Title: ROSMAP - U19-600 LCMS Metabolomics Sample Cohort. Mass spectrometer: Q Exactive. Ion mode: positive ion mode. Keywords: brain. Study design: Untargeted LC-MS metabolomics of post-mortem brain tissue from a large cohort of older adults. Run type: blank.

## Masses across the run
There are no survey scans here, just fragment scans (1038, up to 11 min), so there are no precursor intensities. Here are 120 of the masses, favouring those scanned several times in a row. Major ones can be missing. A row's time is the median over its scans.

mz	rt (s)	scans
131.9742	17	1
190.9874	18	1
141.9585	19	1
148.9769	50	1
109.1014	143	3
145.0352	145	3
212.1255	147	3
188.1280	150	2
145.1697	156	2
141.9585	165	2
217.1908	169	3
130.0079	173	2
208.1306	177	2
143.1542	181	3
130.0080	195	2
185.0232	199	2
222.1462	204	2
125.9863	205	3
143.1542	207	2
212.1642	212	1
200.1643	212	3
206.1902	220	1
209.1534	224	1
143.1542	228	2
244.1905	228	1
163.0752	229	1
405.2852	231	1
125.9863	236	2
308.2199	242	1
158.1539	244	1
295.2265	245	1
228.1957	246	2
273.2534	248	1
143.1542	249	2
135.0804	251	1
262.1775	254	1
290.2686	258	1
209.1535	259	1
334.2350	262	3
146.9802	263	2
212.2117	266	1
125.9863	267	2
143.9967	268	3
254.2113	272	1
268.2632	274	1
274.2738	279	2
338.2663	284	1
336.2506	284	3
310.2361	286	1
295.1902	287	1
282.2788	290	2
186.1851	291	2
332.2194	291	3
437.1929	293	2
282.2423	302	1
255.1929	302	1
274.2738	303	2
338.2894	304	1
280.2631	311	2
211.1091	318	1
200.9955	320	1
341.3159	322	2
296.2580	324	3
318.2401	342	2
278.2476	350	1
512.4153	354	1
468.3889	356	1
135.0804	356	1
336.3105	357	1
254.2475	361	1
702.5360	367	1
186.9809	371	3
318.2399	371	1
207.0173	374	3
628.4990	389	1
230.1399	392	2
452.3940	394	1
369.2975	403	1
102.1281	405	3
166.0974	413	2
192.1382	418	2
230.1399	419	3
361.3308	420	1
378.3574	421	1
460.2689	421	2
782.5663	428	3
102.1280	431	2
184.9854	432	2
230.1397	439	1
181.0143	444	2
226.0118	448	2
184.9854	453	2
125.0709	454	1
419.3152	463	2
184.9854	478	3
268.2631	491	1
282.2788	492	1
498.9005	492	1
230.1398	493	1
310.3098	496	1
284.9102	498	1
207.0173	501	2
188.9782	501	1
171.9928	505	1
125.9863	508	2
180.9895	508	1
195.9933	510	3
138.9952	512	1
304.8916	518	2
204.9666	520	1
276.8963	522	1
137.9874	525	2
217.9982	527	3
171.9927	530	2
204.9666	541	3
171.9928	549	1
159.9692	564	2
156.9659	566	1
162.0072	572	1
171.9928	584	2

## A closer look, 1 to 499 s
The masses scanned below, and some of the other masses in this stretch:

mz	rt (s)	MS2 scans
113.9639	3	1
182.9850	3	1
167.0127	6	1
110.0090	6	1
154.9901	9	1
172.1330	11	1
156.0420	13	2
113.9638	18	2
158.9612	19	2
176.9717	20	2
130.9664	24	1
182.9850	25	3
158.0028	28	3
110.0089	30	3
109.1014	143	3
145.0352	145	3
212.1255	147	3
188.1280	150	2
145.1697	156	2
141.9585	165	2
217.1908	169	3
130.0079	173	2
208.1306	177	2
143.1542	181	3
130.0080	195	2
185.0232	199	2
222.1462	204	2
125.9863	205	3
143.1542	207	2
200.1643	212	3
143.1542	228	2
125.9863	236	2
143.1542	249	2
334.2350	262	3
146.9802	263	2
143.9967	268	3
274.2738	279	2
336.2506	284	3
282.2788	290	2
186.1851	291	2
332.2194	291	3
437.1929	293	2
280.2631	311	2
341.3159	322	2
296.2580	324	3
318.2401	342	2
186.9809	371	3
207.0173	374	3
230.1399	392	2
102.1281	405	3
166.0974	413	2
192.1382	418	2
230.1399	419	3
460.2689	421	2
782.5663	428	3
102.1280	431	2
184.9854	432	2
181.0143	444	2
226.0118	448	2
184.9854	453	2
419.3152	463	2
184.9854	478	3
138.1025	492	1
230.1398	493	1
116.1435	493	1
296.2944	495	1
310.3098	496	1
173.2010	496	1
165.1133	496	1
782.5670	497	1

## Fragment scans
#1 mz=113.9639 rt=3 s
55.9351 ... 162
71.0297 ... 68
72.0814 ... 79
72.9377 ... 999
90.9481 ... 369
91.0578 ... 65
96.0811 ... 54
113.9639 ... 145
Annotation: Probably not a sample metabolite as such: iron adduct ion, FeC2H4NO+.

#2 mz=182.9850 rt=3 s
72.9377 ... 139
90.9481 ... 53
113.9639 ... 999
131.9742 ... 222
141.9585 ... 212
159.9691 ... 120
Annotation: Likely inorganic or metal-containing ion.

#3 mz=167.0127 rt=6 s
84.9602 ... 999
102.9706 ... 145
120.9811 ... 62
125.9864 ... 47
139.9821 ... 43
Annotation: Likely inorganic or metal-containing ion.

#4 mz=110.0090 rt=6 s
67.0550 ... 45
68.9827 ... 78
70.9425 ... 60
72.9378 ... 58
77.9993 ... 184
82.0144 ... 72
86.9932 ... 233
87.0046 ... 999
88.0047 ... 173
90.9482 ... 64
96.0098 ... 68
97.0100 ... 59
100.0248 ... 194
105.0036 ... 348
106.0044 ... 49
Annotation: Probably not a sample metabolite as such: magnesium adduct ion, MgC3H4NO2+.

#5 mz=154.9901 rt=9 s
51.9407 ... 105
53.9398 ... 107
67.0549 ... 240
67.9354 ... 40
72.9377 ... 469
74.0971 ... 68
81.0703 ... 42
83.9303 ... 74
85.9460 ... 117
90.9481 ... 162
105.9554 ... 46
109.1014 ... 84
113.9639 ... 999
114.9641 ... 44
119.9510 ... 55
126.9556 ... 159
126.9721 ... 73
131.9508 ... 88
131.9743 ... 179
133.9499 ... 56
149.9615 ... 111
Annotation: Probably not a sample metabolite as such: iron adduct ion, FeC4H7N2O+.

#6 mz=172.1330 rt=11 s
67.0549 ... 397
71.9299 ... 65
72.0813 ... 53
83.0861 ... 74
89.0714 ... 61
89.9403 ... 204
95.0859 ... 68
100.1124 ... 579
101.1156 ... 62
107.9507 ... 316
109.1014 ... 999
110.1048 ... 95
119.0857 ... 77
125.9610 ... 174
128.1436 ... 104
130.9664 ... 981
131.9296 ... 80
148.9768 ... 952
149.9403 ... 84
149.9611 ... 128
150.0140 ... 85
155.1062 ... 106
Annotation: The ion is C9H18NO2+. Much of the strong signal is not assigned to this ion.

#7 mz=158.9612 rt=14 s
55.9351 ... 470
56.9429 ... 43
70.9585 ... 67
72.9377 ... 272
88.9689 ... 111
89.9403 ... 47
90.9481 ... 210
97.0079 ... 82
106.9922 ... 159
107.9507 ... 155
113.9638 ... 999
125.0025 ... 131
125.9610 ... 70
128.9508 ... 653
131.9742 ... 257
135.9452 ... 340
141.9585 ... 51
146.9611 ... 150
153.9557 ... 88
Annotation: Likely inorganic or metal-containing ion.

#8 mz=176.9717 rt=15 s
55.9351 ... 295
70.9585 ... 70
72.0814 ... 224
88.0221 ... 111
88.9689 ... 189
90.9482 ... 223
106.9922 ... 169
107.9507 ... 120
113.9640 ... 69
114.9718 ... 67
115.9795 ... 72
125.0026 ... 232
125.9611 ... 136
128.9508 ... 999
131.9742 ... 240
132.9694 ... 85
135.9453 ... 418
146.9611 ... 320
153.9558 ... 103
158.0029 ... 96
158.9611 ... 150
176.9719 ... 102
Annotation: Likely inorganic or metal-containing ion.

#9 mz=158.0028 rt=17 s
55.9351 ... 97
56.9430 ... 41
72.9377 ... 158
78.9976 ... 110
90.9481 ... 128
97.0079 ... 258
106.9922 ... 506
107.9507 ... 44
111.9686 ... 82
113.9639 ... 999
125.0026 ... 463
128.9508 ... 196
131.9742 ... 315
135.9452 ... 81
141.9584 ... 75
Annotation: Probably not a sample metabolite as such: iron adduct ion, FeC5H10O2+. A better scan would help confirm this.

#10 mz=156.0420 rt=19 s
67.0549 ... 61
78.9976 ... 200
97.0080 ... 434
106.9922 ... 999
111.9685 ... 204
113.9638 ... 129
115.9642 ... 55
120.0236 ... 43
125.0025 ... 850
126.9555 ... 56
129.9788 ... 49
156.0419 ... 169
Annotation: Best ion formula, uncertain: C5H11KNO2+. This ion alone may not settle the call. Much of the strong signal is not assigned to this ion.

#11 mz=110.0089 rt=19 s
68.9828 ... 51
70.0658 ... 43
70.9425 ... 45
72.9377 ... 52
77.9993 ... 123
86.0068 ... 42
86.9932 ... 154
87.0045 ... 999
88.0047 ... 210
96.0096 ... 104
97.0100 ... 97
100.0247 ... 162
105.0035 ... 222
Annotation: Probably not a sample metabolite as such: magnesium adduct ion, MgC3H4NO2+.

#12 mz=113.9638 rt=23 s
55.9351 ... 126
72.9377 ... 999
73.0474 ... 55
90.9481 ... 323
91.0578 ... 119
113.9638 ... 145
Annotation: Probably not a sample metabolite as such: iron adduct ion, FeC2H4NO+.

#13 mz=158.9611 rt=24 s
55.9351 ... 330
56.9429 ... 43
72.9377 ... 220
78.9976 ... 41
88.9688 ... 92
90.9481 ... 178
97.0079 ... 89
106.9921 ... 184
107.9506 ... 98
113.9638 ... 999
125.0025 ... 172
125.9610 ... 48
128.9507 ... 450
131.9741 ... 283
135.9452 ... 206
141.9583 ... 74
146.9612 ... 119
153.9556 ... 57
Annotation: Likely inorganic or metal-containing ion.

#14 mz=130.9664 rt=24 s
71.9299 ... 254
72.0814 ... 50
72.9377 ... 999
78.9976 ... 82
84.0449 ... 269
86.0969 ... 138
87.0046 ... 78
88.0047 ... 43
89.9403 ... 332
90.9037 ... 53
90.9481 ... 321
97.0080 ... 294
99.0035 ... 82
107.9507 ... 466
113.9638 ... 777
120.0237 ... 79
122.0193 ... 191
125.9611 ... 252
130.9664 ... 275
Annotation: Probably not a sample metabolite as such: iron adduct ion, FeC2H5NO2+.

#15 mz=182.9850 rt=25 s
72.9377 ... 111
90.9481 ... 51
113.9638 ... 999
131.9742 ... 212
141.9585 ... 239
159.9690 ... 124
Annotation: Likely inorganic or metal-containing ion.

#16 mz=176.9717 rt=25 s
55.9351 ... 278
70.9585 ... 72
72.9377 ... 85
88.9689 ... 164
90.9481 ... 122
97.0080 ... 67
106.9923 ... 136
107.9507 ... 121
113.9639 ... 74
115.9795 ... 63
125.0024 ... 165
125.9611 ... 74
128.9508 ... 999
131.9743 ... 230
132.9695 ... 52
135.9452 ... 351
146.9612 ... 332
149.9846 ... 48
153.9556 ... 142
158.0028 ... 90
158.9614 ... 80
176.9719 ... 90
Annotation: Likely inorganic or metal-containing ion.

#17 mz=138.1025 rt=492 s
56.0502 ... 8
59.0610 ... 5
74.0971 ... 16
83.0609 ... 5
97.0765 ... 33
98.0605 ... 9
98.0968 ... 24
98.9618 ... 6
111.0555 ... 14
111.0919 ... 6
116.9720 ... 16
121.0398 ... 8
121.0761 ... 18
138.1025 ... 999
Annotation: Best ion formula, uncertain: C7H12N3+.
Peaks: 138.1025 C7H12N3+ (precursor); 121.0761 C7H9N2+ (NH3 lost); 111.0919 C6H11N2+ (HCN lost); 98.0968 C6H12N+ (CN2 lost); 97.0765 C5H9N2+ (C2H3N lost); 83.0609 C4H7N2+ (C3H5N lost); 59.0610 C2H7N2+ (C5H5N lost); 56.0502 C3H6N+ (C4H6N2 lost)

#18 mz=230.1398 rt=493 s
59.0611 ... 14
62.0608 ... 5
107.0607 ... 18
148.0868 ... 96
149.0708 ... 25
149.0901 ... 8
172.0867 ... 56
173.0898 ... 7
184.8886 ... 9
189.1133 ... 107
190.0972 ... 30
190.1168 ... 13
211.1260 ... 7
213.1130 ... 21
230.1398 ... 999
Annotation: The ion is C12H16N5+.
Peaks: 230.1398 C12H16N5+ (precursor); 213.1130 C12H13N4+ (NH3 lost); 189.1133 C10H13N4+ (C2H3N lost); 172.0867 C10H10N3+ (C2H6N2 lost); 149.0708 C6H7N5+•; 148.0868 C8H10N3+ (C4H6N2 lost); 107.0607 C6H7N2+; 59.0611 C2H7N2+

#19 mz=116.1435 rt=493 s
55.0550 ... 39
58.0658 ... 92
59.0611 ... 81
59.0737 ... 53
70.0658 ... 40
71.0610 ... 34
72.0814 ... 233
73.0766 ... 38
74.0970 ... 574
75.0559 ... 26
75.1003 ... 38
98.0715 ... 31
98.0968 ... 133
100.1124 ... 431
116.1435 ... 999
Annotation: The ion is C7H18N+. Likely class: Organonitrogen compounds.
Peaks: 116.1435 C7H18N+ (precursor); 100.1124 C6H14N+ (CH4 lost); 74.0970 C4H12N+ (C3H6 lost); 72.0814 C4H10N+ (C3H8 lost); 58.0658 C3H8N+ (C4H10 lost); 55.0550 C4H7+
Candidates for C7H17N [M+H]+, with the chance of each: Tuaminoheptane, CCCCCC(C)N 0.06; CCCN(CC)CC 0.04; something else 0.90

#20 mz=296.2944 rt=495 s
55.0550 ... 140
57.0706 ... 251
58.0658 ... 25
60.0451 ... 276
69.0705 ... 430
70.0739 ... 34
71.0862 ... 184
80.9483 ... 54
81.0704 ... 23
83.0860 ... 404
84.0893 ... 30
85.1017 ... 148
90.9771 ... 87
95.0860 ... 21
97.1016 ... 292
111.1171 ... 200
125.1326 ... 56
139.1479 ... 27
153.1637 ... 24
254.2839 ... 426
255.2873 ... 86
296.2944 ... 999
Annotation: The ion is C19H38NO+.
Peaks: 296.2944 C19H38NO+ (precursor); 254.2839 C17H36N+ (C2H2O lost); 153.1637 C11H21+; 139.1479 C10H19+; 125.1326 C9H17+; 111.1171 C8H15+; 97.1016 C7H13+; 95.0860 C7H11+; 85.1017 C6H13+; 83.0860 C6H11+; 81.0704 C6H9+; 71.0862 C5H11+; 69.0705 C5H9+; 60.0451 C2H6NO+; 58.0658 C3H8N+; 57.0706 C4H9+; 55.0550 C4H7+

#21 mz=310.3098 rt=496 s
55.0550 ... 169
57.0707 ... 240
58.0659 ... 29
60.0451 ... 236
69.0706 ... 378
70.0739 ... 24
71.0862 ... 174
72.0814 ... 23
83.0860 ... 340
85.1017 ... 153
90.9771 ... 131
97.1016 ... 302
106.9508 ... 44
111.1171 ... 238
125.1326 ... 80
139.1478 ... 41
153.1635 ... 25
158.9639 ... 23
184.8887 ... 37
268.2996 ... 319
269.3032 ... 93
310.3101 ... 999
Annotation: The ion is C20H40NO+.
Peaks: 310.3101 C20H40NO+ (precursor); 268.2996 C18H38N+ (C2H2O lost); 153.1635 C11H21+; 139.1478 C10H19+; 125.1326 C9H17+; 111.1171 C8H15+; 97.1016 C7H13+; 85.1017 C6H13+; 83.0860 C6H11+; 72.0814 C4H10N+; 71.0862 C5H11+; 69.0706 C5H9+; 60.0451 C2H6NO+; 58.0659 C3H8N+; 57.0707 C4H9+; 55.0550 C4H7+

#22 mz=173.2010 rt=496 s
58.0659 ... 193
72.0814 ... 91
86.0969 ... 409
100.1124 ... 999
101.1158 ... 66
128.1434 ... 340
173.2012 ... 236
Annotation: C10H25N2+; most likely C10H24N2 as [M+H]+. No structure assigned. Likely class: Organonitrogen compounds.
Peaks: 173.2012 C10H25N2+ (precursor); 128.1434 C8H18N+ (C2H7N lost); 100.1124 C6H14N+ (C4H11N lost); 86.0969 C5H12N+ (C5H13N lost); 72.0814 C4H10N+; 58.0659 C3H8N+
Candidates for C10H24N2 [M+H]+, with the chance of each: 1-N,1-N,3-N-triethylbutane-1,3-diamine, CCNC(C)CCN(CC)CC 0.11; something else 0.89

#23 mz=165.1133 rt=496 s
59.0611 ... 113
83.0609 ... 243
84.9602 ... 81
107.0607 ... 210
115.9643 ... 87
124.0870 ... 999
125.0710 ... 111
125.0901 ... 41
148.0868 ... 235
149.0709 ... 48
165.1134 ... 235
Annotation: The ion is C8H13N4+.
Peaks: 165.1134 C8H13N4+ (precursor); 148.0868 C8H10N3+ (NH3 lost); 124.0870 C6H10N3+ (C2H3N lost); 107.0607 C6H7N2+ (C2H6N2 lost); 83.0609 C4H7N2+ (C4H6N2 lost); 59.0611 C2H7N2+

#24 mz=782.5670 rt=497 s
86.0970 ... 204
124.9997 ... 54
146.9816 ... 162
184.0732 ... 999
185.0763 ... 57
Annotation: The ion is C42H82NNaO8P+. Likely class: Glycerophospholipids.
Peaks: 146.9816 C2H5NaO4P+; 86.0970 C5H12N+

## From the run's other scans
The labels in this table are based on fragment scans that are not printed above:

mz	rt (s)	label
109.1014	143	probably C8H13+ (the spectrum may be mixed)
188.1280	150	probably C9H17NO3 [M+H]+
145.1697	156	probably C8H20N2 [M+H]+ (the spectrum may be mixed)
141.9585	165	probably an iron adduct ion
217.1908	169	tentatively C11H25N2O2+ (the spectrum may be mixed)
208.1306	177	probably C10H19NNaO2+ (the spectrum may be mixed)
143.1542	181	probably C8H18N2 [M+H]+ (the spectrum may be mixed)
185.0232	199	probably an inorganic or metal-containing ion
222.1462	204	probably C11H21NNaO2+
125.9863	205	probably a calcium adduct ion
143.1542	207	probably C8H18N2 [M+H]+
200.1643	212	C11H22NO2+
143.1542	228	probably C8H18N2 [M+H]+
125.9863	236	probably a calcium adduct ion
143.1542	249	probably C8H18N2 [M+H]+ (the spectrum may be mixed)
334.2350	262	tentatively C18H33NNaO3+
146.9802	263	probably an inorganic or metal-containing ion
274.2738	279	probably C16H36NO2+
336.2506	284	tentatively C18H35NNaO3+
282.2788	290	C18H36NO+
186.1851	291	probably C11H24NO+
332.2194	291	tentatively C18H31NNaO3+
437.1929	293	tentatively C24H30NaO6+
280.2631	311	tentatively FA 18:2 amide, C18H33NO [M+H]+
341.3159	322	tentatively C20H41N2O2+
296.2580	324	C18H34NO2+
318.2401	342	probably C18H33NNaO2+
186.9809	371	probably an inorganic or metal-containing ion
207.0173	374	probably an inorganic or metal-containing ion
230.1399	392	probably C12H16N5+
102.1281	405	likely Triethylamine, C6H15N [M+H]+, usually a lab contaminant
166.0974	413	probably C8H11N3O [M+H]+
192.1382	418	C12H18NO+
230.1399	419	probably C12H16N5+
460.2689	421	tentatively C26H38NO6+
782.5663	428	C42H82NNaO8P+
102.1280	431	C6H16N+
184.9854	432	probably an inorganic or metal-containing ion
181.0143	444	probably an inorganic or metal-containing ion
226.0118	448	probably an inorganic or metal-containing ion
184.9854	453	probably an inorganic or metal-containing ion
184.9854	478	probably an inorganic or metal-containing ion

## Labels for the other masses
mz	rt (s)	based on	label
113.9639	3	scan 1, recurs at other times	probably an iron adduct ion (perhaps background, or a peak's tail)
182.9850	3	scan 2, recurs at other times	probably an inorganic or metal-containing ion (perhaps background, or a peak's tail)
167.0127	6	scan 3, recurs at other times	probably an inorganic or metal-containing ion (perhaps background, or a peak's tail)
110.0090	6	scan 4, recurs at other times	probably a magnesium adduct ion (perhaps background, or a peak's tail)
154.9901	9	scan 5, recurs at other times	probably an iron adduct ion (perhaps background, or a peak's tail)
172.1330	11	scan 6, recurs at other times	probably C9H18NO2+ (the spectrum may be mixed) (perhaps background, or a peak's tail)
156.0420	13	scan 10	tentatively C5H11KNO2+ (the spectrum may be mixed)
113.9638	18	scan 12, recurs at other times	probably an iron adduct ion (perhaps background, or a peak's tail)
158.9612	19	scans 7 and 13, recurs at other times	probably an inorganic or metal-containing ion (perhaps background, or a peak's tail)
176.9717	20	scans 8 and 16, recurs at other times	probably an inorganic or metal-containing ion (perhaps background, or a peak's tail)
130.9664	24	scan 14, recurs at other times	probably an iron adduct ion (perhaps background, or a peak's tail)
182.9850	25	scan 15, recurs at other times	probably an inorganic or metal-containing ion (perhaps background, or a peak's tail)
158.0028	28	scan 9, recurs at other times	probably an iron adduct ion (perhaps background, or a peak's tail)
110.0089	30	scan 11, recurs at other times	probably a magnesium adduct ion (perhaps background, or a peak's tail)
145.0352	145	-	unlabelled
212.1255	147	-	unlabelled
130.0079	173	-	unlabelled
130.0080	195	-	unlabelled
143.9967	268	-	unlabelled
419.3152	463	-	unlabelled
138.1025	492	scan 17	tentatively C7H12N3+
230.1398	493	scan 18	C12H16N5+
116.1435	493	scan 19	C7H18N+
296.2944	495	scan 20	C19H38NO+
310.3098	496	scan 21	C20H40NO+
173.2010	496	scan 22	probably C10H24N2 [M+H]+
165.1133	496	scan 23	C8H13N4+
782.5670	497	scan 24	C42H82NNaO8P+